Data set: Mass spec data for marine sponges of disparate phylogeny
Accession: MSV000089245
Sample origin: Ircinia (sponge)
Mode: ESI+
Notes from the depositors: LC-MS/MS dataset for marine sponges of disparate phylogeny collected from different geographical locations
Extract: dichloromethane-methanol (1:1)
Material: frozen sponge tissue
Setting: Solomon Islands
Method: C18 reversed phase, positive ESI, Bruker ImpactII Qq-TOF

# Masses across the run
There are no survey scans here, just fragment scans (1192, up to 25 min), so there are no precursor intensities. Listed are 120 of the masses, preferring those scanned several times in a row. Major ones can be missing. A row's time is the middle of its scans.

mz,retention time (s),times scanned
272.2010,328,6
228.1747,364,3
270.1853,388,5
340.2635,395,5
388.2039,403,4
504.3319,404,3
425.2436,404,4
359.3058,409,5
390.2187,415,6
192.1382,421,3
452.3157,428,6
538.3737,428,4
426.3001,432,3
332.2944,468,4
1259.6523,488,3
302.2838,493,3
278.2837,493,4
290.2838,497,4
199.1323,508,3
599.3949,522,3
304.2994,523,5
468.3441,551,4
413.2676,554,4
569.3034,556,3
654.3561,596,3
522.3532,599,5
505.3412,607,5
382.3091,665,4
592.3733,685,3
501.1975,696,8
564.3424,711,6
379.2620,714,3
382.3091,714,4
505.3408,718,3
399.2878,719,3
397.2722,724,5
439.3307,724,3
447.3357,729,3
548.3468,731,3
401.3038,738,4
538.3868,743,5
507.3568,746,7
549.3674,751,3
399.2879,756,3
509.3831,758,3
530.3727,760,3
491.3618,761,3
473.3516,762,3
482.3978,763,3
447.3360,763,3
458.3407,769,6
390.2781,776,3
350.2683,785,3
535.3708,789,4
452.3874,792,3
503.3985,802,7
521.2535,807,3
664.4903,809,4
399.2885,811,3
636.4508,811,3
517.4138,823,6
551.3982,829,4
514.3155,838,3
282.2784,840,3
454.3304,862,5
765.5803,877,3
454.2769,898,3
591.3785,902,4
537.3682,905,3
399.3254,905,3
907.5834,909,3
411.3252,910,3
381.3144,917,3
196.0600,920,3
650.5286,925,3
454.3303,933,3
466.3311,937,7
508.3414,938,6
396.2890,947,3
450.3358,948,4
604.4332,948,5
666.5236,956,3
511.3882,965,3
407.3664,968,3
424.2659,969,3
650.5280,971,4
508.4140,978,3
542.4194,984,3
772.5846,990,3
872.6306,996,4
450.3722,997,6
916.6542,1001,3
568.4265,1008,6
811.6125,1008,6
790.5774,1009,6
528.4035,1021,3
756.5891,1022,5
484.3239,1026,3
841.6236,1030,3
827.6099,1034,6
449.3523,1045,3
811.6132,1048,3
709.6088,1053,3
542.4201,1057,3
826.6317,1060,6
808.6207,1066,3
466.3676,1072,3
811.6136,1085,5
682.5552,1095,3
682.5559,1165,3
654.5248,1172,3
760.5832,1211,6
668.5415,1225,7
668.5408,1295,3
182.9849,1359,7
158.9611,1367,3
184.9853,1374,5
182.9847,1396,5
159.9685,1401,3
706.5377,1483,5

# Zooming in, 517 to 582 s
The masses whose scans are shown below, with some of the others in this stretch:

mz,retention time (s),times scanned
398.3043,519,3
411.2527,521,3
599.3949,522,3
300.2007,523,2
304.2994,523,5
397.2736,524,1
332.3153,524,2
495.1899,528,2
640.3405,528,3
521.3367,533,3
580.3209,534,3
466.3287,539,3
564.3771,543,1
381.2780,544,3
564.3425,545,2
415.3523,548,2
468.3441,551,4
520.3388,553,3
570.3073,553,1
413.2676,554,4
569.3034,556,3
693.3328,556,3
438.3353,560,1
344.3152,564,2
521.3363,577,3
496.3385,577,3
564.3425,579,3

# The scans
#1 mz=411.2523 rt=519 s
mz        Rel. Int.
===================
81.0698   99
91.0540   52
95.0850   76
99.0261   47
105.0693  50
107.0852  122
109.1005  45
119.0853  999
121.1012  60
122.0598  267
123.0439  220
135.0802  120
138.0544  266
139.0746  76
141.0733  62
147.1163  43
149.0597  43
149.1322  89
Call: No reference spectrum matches. No confident formula. Small ions: 149.1322 C11H17+, 138.0544 C7H8NO2+, 135.0802 C9H11O+, 123.0439 C7H7O2+, 122.0598 C7H8NO+, 121.1012 C9H13+, 119.0853 C9H11+, 107.0852 C8H11+, 105.0693 C8H9+, 95.0850 C7H11+, 91.0540 C7H7+, 81.0698 C6H9+.

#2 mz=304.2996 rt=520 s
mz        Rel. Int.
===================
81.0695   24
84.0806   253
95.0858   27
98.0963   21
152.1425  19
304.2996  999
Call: Composition C21H38N+; not identified further.
Annotated peaks:
- 81.0695 = C6H9+
- 84.0806 = C5H10N+
- 95.0858 = C7H11+
- 98.0963 = C6H12N+
- 152.1425 = C10H18N+
- 304.2996 = C21H38N+ precursor

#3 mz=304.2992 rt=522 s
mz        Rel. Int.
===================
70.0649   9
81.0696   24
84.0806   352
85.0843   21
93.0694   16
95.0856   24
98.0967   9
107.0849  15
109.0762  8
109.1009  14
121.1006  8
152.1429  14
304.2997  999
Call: Composition C21H38N+; not identified further.
Annotated peaks:
- 81.0696 = C6H9+
- 84.0806 = C5H10N+
- 93.0694 = C7H9+
- 95.0856 = C7H11+
- 107.0849 = C8H11+
- 152.1429 = C10H18N+
- 304.2997 = C21H38N+ precursor

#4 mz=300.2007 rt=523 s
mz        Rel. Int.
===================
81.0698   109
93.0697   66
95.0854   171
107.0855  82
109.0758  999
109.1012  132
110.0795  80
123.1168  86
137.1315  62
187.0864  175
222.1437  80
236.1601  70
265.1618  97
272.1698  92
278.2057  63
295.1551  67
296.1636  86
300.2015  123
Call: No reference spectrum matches. No confident formula. Small ions: 123.1168 C9H15+, 109.1012 C8H13+, 107.0855 C8H11+, 95.0854 C7H11+, 93.0697 C7H9+, 81.0698 C6H9+.

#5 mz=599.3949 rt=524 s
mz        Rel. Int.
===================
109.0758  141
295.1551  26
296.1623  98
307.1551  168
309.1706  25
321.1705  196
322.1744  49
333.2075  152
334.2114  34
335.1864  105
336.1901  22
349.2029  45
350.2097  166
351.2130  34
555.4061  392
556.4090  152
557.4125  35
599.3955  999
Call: Ion formula probably C36H55O7+. A better scan would help confirm this.

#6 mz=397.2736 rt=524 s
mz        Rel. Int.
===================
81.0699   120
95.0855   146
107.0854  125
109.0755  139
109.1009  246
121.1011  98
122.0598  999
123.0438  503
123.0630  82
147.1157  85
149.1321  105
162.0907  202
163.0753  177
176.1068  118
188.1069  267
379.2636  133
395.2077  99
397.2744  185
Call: Ion formula probably C26H37O3+.

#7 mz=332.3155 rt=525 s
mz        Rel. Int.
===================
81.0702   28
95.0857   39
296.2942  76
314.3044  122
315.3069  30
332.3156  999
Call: Composition C19H42NO3+; not identified further.
Annotated peaks:
- 81.0702 = C6H9+
- 95.0857 = C7H11+
- 296.2942 = C19H38NO+ (loss of 2 H2O)
- 314.3044 = C19H40NO2+ (loss of H2O)
- 332.3156 = C19H42NO3+ precursor

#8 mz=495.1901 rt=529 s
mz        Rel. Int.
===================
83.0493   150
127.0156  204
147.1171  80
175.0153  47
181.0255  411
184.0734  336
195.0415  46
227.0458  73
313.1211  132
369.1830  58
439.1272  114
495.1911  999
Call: Ion formula probably C24H28N6O4P+. Another ion of the same compound would help confirm this.
Annotated peaks:
- 83.0493 = C5H7O+
- 147.1171 = C11H15+
- 175.0153 = C6H8O4P+
- 227.0458 = C10H12O4P+
- 439.1272 = C20H20N6O4P+ (loss of C4H8)
- 495.1911 = C24H28N6O4P+ precursor

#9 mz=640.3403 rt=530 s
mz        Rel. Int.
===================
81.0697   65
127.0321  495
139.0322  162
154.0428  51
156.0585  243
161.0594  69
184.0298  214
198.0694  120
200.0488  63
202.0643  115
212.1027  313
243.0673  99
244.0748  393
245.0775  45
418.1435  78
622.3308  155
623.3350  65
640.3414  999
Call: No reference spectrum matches. Tentative formulas, best first: C35H50N3O6S+, score 0.46. Losses from the precursor: H2O to 622.3308. Small ions: 81.0697 C6H9+.

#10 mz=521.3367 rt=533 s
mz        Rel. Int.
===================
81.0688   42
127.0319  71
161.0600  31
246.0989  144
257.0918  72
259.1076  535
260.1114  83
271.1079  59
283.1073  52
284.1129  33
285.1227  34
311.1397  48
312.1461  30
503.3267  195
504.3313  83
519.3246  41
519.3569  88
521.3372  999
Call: Ion formula probably C32H45N2O4+.
Annotated peaks:
- 81.0688 = C6H9+
- 161.0600 = C10H9O2+
- 246.0989 = C13H14N2O3+•
- 257.0918 = C14H13N2O3+
- 259.1076 = C14H15N2O3+
- 271.1079 = C15H15N2O3+
- 283.1073 = C16H15N2O3+
- 285.1227 = C16H17N2O3+
- 503.3267 = C32H43N2O3+ (loss of H2O)
- 521.3372 = C32H45N2O4+ precursor

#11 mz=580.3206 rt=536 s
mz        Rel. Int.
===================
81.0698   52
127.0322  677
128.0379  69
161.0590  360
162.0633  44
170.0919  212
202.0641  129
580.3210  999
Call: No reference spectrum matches. No confident formula. Small ions: 170.0919 C7H12N3O2+, 81.0698 C6H9+.

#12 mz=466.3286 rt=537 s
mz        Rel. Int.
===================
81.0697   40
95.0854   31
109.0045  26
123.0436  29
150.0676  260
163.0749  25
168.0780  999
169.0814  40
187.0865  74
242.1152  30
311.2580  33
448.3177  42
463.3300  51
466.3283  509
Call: Likely formula C23H48NO6P ([M+H]+, ion C23H49NO6P+).
Annotated peaks:
- 168.0780 = C5H15NO3P+
- 448.3177 = C23H47NO5P+ (loss of H2O)
- 466.3283 = C23H49NO6P+ precursor
Ranked candidates for C23H48NO6P [M+H]+:
- Stellettacholine b, CC(C)CCCCCCCCCC(C)C(=O)OCC(O)COP(=O)([O-])CC[N+](C)(C)C, p=0.24
- CCCCCCCCCCCCCCC(=O)OCC(O)COP(=O)([O-])CC[N+](C)(C)C (in silico), p=0.03
- not listed, p=0.73

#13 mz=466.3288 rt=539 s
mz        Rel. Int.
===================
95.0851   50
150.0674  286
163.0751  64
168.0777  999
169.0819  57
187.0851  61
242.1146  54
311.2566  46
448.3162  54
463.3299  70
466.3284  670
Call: Likely formula C23H48NO6P ([M+H]+, ion C23H49NO6P+).
Annotated peaks:
- 95.0851 = C7H11+
- 163.0751 = C10H11O2+
- 168.0777 = C5H15NO3P+
- 242.1146 = C8H21NO5P+
- 311.2566 = C19H35O3+
- 448.3162 = C23H47NO5P+ (loss of H2O)
- 466.3284 = C23H49NO6P+ precursor
Ranked candidates for C23H48NO6P [M+H]+:
- Stellettacholine b, CC(C)CCCCCCCCCC(C)C(=O)OCC(O)COP(=O)([O-])CC[N+](C)(C)C, p=0.24
- CCCCCCCCCCCCCCC(=O)OCC(O)COP(=O)([O-])CC[N+](C)(C)C (in silico), p=0.03
- not listed, p=0.73

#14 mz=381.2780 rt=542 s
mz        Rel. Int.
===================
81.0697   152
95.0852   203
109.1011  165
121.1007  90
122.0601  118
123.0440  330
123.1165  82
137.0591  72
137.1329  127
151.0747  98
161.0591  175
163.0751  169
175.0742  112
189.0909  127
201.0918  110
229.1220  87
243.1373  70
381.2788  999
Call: Composition C26H37O2+; not identified further. Likely class: Prenol lipids.
Annotated peaks:
- 81.0697 = C6H9+
- 95.0852 = C7H11+
- 109.1011 = C8H13+
- 121.1007 = C9H13+
- 123.0440 = C7H7O2+
- 123.1165 = C9H15+
- 137.0591 = C8H9O2+
- 137.1329 = C10H17+
- 151.0747 = C9H11O2+
- 161.0591 = C10H9O2+
- 163.0751 = C10H11O2+
- 175.0742 = C11H11O2+
- 189.0909 = C12H13O2+
- 229.1220 = C15H17O2+
- 243.1373 = C16H19O2+
- 381.2788 = C26H37O2+ precursor

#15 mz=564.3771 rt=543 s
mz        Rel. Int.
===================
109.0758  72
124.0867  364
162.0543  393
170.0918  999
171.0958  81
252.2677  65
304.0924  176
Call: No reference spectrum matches. No confident formula. Small ions: 170.0918 C7H12N3O2+, 124.0867 C6H10N3+, 109.0758 C6H9N2+.

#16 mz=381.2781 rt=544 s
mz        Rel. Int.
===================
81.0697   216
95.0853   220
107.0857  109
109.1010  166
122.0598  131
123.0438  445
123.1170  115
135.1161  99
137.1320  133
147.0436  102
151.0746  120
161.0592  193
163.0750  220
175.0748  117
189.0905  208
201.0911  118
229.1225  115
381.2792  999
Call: Composition C26H37O2+; not identified further. Likely class: Prenol lipids.
Annotated peaks:
- 81.0697 = C6H9+
- 95.0853 = C7H11+
- 107.0857 = C8H11+
- 109.1010 = C8H13+
- 123.0438 = C7H7O2+
- 123.1170 = C9H15+
- 135.1161 = C10H15+
- 137.1320 = C10H17+
- 147.0436 = C9H7O2+
- 151.0746 = C9H11O2+
- 161.0592 = C10H9O2+
- 163.0750 = C10H11O2+
- 175.0748 = C11H11O2+
- 189.0905 = C12H13O2+
- 201.0911 = C13H13O2+
- 229.1225 = C15H17O2+
- 381.2792 = C26H37O2+ precursor

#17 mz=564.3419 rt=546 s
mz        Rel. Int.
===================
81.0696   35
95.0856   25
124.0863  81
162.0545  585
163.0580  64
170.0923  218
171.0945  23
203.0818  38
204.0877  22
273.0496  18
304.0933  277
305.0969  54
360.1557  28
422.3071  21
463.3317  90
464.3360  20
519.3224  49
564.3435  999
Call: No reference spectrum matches. No confident formula. Small ions: 124.0863 C6H10N3+, 81.0696 C6H9+.

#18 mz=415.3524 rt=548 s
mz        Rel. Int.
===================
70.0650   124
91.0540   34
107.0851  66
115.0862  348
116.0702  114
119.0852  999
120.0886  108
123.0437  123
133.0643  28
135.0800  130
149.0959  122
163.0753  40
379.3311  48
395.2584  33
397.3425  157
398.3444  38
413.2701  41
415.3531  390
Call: Likely formula C23H46N2O4 ([M+H]+, ion C23H47N2O4+). Likely class: Carboxylic acids and derivatives. A better scan would help confirm this.
Annotated peaks:
- 70.0650 = C4H8N+
- 107.0851 = C8H11+
- 115.0862 = C5H11N2O+
- 116.0702 = C5H10NO2+
- 119.0852 = C9H11+
- 123.0437 = C7H7O2+
- 135.0800 = C9H11O+
- 149.0959 = C10H13O+
- 379.3311 = C23H43N2O2+ (loss of 2 H2O)
- 397.3425 = C23H45N2O3+ (loss of H2O)
- 415.3531 = C23H47N2O4+ precursor
Ranked candidates for C23H46N2O4 [M+H]+:
- 3-hydroxyoctadecanoyl ornithine, CCCCCCCCCCCCCCCC(O)CC(=O)NC(CCCN)C(=O)O, p=0.18
- not listed, p=0.82

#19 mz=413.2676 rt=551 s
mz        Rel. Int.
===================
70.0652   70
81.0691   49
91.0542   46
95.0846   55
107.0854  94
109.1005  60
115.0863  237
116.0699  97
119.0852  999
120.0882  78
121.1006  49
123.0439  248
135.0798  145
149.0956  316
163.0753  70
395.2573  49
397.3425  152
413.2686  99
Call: Likely formula C26H36O4 ([M+H]+, ion C26H37O4+).
Annotated peaks:
- 81.0691 = C6H9+
- 91.0542 = C7H7+
- 95.0846 = C7H11+
- 107.0854 = C8H11+
- 109.1005 = C8H13+
- 119.0852 = C9H11+
- 121.1006 = C9H13+
- 123.0439 = C7H7O2+
- 135.0798 = C9H11O+
- 149.0956 = C10H13O+
- 163.0753 = C10H11O2+
- 395.2573 = C26H35O3+ (loss of H2O)
- 413.2686 = C26H37O4+ precursor
Ranked candidates for C26H36O4 [M+H]+:
- CC12CCC3C(C)(CCC4C5(C)CCCC43COC5O)C1Cc1cc(O)ccc1O2, p=0.29
- CC12CCCC3(C(O)OC1)C2CCC1(C)C2Cc4cc(O)ccc4OC2(C)CCC13, p=0.07
- strongylophorine-3, CC12CCC3C(C)(CCC4C(C)(C(=O)O)CCCC43C)C1Cc1cc(O)ccc1O2, p=0.03
- CC12CCC3C(C)(CCC4C(C)(C(=O)O)CCCC43C)C1Cc1cccc(O)c1O2, p=0.03
- not listed, p=0.58

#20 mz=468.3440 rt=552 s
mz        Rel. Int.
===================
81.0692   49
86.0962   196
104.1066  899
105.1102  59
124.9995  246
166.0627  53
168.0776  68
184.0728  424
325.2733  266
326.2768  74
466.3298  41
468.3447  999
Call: Probably LPC O-15:0, C23H50NO6P, as [M+H]+.
Annotated peaks:
- 81.0692 = C6H9+
- 86.0962 = C5H12N+
- 104.1066 = C5H14NO+
- 124.9995 = C2H6O4P+
- 166.0627 = C5H13NO3P+
- 168.0776 = C5H15NO3P+
- 184.0728 = C5H15NO4P+
- 325.2733 = C20H37O3+
- 468.3447 = C23H51NO6P+ precursor

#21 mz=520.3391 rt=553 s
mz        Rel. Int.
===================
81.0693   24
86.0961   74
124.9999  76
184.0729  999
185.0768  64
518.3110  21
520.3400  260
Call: Probably LPC 18:2, C26H50NO7P, as [M+H]+.
Annotated peaks:
- 86.0961 = C5H12N+
- 124.9999 = C2H6O4P+
- 184.0729 = C5H15NO4P+
- 520.3400 = C26H51NO7P+ precursor

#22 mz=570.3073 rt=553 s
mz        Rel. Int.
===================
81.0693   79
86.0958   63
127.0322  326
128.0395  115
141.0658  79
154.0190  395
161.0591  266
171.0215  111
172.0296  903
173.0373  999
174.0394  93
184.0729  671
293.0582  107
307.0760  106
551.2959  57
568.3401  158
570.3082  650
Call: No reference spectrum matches. No confident formula. Small ions: 141.0658 C6H9N2O2+, 86.0958 C5H12N+, 81.0693 C6H9+.

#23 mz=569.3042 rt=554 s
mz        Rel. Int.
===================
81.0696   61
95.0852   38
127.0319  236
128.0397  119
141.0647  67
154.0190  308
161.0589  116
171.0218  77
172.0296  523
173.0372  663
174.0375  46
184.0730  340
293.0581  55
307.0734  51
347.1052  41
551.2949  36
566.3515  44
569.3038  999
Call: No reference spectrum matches. Tentative formulas, best first: C32H45N2O5S+, score 0.14. Small ions: 95.0852 C7H11+, 81.0696 C6H9+.

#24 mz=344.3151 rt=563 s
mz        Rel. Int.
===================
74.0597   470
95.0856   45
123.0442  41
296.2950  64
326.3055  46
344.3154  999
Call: Composition C20H42NO3+; not identified further.
Annotated peaks:
- 74.0597 = C3H8NO+
- 95.0856 = C7H11+
- 296.2950 = C19H38NO+ (loss of CH4O2)
- 326.3055 = C20H40NO2+ (loss of H2O)
- 344.3154 = C20H42NO3+ precursor

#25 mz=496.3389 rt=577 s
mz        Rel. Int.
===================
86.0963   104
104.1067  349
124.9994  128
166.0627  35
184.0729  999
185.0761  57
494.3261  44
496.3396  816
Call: [M+H]+ of LPC 16:0, C24H50NO7P (rule-based lipid annotation). The spectrum gives chain length, not branching or attachment site.
Annotated peaks:
- 86.0963 = C5H12N+
- 104.1067 = C5H14NO+
- 124.9994 = C2H6O4P+
- 184.0729 = C5H15NO4P+
- 496.3396 = C24H51NO7P+ precursor

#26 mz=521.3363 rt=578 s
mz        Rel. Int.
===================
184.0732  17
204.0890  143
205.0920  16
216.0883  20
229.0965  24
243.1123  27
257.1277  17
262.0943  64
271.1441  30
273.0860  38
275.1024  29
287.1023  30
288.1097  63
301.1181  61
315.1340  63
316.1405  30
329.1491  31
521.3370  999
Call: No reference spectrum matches. Tentative formulas, best first: C32H45N2O4+, score 0.52. If C32H45N2O4+: peaks explained: 329.1491 C18H21N2O4+, 315.1340 C17H19N2O4+, 301.1181 C16H17N2O4+, 287.1023 C15H15N2O4+, 275.1024 C14H15N2O4+, 273.0860 C14H13N2O4+, 271.1441 C16H19N2O2+, 257.1277 C15H17N2O2+, 243.1123 C14H15N2O2+, 229.0965 C13H13N2O2+.

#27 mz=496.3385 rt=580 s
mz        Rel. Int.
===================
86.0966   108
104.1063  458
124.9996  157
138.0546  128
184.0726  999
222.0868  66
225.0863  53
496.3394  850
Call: [M+H]+ of LPC 16:0, C24H50NO7P (rule-based lipid annotation).
Annotated peaks:
- 86.0966 = C5H12N+
- 104.1063 = C5H14NO+
- 124.9996 = C2H6O4P+
- 138.0546 = C7H8NO2+
- 184.0726 = C5H15NO4P+
- 496.3394 = C24H51NO7P+ precursor

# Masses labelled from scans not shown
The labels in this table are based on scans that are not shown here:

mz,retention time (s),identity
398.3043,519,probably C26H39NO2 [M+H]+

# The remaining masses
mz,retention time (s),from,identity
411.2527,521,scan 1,unknown
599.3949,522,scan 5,tentatively C36H55O7+
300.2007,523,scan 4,unknown
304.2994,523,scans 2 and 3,C21H38N+
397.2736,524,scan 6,tentatively C26H37O3+
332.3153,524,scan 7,C19H42NO3+
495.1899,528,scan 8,tentatively C24H28N6O4P+
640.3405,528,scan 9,unknown
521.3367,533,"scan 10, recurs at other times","tentatively C32H45N2O4+ (perhaps background, or a peak's tail)"
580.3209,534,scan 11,unknown
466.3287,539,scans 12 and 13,probably C23H48NO6P [M+H]+
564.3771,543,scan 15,unknown
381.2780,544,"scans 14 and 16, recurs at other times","C26H37O2+ (perhaps background, or a peak's tail)"
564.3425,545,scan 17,unknown
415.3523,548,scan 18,probably C23H46N2O4 [M+H]+
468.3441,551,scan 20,"likely LPC O-15:0, C23H50NO6P [M+H]+"
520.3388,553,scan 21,"likely LPC 18:2, C26H50NO7P [M+H]+"
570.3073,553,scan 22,unknown
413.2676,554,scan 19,probably C26H36O4 [M+H]+
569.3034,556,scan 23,unknown
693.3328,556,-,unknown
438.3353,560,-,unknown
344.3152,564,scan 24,C20H42NO3+
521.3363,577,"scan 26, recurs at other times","unknown (perhaps background, or a peak's tail)"
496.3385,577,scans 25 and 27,"LPC 16:0, C24H50NO7P [M+H]+"
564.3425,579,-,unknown